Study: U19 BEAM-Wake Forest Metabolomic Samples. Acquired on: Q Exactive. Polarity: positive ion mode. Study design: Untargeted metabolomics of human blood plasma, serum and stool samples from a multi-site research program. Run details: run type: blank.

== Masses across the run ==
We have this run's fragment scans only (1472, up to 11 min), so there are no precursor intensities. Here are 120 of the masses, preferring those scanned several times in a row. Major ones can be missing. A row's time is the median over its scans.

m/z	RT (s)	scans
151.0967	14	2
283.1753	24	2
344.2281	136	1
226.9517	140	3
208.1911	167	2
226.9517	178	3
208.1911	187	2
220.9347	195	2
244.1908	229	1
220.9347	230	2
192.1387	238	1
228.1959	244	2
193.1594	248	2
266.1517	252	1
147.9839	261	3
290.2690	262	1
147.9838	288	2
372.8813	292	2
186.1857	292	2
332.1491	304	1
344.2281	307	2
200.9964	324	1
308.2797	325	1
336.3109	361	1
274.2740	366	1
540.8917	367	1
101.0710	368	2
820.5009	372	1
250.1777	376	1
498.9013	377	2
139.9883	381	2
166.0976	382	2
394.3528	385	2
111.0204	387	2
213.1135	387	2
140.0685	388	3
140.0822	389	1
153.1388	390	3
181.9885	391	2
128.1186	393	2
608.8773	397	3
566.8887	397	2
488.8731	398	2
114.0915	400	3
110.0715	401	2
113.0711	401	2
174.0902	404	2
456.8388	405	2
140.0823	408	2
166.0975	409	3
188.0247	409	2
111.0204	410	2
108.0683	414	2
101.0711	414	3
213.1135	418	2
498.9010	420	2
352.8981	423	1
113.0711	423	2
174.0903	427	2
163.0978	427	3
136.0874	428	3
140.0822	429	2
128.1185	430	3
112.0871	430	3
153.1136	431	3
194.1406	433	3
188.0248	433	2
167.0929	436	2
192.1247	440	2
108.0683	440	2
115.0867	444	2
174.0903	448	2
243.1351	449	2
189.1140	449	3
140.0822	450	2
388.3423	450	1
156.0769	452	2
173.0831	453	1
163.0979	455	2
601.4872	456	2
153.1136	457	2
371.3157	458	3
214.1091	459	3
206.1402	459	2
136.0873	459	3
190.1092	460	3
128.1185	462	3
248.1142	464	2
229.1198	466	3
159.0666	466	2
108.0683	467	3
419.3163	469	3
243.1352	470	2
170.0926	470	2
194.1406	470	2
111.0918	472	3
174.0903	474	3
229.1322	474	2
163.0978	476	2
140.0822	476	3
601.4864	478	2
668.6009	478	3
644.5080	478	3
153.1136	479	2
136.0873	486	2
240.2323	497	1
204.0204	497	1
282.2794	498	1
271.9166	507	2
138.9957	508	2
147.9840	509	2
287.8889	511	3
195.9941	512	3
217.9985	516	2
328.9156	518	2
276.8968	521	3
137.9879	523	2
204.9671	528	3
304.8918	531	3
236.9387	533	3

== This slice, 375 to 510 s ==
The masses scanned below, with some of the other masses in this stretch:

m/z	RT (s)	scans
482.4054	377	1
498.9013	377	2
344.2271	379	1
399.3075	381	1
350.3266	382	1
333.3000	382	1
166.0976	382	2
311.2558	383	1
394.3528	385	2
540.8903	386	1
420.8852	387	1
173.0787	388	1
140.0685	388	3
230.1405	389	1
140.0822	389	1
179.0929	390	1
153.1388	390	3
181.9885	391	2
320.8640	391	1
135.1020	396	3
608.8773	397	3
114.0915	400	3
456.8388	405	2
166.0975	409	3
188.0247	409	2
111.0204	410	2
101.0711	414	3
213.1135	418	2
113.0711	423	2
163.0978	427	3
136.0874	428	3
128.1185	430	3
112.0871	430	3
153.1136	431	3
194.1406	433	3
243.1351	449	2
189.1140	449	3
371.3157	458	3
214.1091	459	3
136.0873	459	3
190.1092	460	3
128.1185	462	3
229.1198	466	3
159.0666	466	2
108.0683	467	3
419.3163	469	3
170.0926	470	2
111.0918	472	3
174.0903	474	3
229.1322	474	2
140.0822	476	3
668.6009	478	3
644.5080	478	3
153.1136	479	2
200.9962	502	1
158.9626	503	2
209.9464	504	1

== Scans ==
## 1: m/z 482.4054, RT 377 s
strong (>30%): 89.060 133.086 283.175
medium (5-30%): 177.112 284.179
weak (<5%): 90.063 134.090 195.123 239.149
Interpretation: C25H56NO7+; most likely C25H52O7 as [M+NH4]+. No structure assigned. Class: Organooxygen compounds.
Assigned peaks:
283.175 C12H27O7+
Possible structures for C25H52O7 [M+NH4]+ (probability):
CCCCCCCCCCCCCOCCOCCOCCOCCOCCOCCO: 0.27
CCCCCCCCCCCC(C)OCCOCCOCCOCCOCCOCCO (in silico): 0.08
something else: 0.65

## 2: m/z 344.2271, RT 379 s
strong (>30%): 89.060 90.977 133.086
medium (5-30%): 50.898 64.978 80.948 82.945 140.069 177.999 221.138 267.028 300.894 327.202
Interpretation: The ion is C14H34NO8+. A better scan would help confirm this. Some main peaks are unassigned, so the spectrum may be mixed.

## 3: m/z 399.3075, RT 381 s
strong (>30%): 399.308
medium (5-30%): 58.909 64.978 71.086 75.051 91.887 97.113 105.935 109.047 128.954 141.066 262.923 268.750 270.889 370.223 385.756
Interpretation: The ion is C21H44NaO5+. Another ion of the same compound would help confirm this.

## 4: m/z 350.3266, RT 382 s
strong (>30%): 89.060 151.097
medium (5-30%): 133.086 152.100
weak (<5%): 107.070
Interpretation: Tentatively 2-[2-(2-tridecoxyethoxy)ethoxy]ethanol, CCCCCCCCCCCCCOCCOCCOCCO or a related isomer (C19H40O4, [M+NH4]+).
Assigned peaks:
107.070 C4H11O3+
151.097 C6H15O4+

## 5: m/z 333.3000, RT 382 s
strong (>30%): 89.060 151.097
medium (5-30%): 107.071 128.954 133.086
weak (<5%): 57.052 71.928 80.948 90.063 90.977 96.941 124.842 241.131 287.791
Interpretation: Appears at about the same time as scan 4, and together they fit one molecule, C19H40O4, as [M+NH4]+ there and [M+H]+ here. Tentatively 2-[2-(2-tridecoxyethoxy)ethoxy]ethanol, CCCCCCCCCCCCCOCCOCCOCCO or a related isomer (C19H40O4, [M+H]+). Class: Organooxygen compounds.
Assigned peaks:
107.071 C4H11O3+
151.097 C6H15O4+

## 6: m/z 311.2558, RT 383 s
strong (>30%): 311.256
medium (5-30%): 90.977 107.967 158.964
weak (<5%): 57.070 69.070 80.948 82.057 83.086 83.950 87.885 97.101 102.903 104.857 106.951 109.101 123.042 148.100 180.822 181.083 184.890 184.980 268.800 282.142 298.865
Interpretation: The ion is C17H36NaO3+. Another ion of the same compound would help confirm this.

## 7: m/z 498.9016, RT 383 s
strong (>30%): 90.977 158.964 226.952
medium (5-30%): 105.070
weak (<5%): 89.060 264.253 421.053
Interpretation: Reads as salt cluster ion.

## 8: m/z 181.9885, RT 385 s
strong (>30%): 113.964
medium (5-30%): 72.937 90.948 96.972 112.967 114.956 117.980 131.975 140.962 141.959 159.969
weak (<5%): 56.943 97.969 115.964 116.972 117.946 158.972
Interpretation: Reads as inorganic or metal-containing ion.

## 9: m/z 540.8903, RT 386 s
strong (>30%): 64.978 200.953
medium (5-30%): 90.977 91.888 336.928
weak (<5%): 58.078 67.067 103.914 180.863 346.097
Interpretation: Reads as inorganic or metal-containing ion.

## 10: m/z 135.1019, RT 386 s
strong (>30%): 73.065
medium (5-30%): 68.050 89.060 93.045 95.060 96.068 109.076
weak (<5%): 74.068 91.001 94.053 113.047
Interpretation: [M+H]+ of C6H14O3, probably 2-(2-Ethoxyethoxy)ethanol, CCOCCOCCO.
Assigned peaks:
73.065 C4H9O+ from *CCOCC
89.060 C4H9O2+ (C2H6O lost)
Possible structures for C6H14O3 [M+H]+ (probability):
2-(2-Ethoxyethoxy)ethanol, CCOCCOCCO: 0.74
something else: 0.26

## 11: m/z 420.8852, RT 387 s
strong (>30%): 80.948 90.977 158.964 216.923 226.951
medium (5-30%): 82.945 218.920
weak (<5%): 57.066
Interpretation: Reads as inorganic or metal-containing ion.

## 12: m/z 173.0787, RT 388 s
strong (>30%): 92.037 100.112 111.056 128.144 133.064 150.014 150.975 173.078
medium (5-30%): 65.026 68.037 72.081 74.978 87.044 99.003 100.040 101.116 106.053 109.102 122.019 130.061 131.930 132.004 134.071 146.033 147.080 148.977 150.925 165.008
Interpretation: Ion formula probably C6H14NaO4+. Another ion of the same compound would help confirm this. Some main peaks are unassigned, so the spectrum may be mixed.

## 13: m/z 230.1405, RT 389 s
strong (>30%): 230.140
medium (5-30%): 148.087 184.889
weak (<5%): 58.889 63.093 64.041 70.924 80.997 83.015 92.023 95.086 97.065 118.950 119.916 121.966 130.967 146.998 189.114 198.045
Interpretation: Ion formula probably C12H16N5+. A better scan would help confirm this.

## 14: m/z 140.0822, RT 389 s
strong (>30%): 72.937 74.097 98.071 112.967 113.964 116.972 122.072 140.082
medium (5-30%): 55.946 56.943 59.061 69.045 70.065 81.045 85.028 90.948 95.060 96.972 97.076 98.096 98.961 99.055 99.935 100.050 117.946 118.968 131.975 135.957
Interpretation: Ion formula probably C6H10N3O+. A better scan would help confirm this.

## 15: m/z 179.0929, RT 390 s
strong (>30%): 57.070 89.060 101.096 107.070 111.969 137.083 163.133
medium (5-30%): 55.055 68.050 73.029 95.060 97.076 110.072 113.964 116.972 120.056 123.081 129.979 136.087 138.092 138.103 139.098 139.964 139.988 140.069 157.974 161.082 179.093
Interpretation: Ion formula probably C8H11N4O+. A better scan would help confirm this.

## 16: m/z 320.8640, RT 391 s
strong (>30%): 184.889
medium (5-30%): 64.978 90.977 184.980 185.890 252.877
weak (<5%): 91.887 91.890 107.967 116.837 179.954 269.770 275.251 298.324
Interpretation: Reads as inorganic or metal-containing ion.

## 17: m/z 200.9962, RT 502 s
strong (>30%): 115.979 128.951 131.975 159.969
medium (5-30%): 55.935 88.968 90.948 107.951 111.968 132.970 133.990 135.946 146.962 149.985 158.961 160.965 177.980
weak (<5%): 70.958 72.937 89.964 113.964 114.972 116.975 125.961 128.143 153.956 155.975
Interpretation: Reads as inorganic or metal-containing ion.

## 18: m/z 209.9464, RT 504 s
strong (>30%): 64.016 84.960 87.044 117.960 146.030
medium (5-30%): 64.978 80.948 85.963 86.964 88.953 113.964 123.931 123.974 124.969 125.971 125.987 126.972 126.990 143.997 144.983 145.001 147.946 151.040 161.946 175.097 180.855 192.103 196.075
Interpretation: Reads as inorganic or metal-containing ion. A better scan would help confirm this.

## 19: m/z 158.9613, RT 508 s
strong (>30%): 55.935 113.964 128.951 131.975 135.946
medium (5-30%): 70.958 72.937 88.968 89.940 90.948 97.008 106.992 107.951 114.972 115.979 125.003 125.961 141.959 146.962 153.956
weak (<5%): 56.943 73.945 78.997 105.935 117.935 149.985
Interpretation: Reads as salt cluster ion.

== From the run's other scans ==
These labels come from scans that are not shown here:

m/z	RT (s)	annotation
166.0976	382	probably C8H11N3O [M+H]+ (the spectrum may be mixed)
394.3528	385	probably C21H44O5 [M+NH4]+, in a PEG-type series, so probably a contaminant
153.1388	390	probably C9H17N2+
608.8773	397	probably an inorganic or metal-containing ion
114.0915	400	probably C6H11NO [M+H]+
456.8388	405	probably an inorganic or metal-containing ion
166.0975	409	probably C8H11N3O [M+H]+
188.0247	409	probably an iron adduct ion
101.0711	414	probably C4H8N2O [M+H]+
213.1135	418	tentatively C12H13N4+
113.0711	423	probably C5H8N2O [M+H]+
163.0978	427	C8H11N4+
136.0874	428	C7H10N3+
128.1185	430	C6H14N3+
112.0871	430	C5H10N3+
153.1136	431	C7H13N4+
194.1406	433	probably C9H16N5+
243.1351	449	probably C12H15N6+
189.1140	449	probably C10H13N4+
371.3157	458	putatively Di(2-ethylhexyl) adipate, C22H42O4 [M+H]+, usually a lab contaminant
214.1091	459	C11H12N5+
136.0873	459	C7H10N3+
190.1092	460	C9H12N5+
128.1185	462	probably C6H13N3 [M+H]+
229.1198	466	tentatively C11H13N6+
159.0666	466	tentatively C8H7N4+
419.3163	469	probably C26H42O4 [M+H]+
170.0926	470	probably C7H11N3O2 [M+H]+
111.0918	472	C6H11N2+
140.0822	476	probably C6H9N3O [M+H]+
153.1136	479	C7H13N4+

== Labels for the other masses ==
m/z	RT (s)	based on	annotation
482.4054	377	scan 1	probably C25H52O7 [M+NH4]+, in a PEG-type series, so probably a contaminant
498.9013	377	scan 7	probably a salt cluster ion
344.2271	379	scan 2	probably C14H34NO8+ (the spectrum may be mixed)
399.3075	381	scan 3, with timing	probably [M+Na]+ of the molecule that gives 394.3528 (C21H44O5), in a PEG-type series, so probably a contaminant
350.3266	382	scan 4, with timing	probably [M+NH4]+ of the molecule that gives 333.3000 (tentatively 2-[2-(2-tridecoxyethoxy)ethoxy]ethanol or an isomer), usually a lab contaminant
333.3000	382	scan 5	tentatively 2-[2-(2-tridecoxyethoxy)ethoxy]ethanol or an isomer, C19H40O4 [M+H]+, usually a lab contaminant
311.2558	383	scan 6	probably C17H36NaO3+
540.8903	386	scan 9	probably an inorganic or metal-containing ion
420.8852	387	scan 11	probably an inorganic or metal-containing ion
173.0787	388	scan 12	tentatively C6H14NaO4+ (the spectrum may be mixed)
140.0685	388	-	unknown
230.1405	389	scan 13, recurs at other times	tentatively C12H16N5+ (perhaps background, or a peak's tail)
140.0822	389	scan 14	tentatively C6H10N3O+
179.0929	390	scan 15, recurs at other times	tentatively C8H11N4O+ (perhaps background, or a peak's tail)
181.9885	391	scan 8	probably an inorganic or metal-containing ion
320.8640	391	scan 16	probably an inorganic or metal-containing ion
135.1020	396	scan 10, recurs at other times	likely 2-(2-Ethoxyethoxy)ethanol, C6H14O3 [M+H]+, usually a lab contaminant (perhaps background, or a peak's tail)
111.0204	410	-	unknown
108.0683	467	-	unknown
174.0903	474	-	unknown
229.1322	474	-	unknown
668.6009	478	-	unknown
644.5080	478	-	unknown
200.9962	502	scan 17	probably an inorganic or metal-containing ion
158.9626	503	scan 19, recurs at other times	probably a salt cluster ion (perhaps background, or a peak's tail)
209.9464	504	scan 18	probably an inorganic or metal-containing ion

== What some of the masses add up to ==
- At 382 s, 2 masses probably come from one molecule, tentatively 2-[2-(2-tridecoxyethoxy)ethoxy]ethanol or an isomer (C19H40O4), usually a lab contaminant: 333.3000 [M+H]+ and 350.3266 [M+NH4]+.
- At 385 s, 2 masses probably come from one molecule, C21H44O5, in a PEG-type series, so probably a contaminant: 394.3528 [M+NH4]+ and 399.3075 [M+Na]+.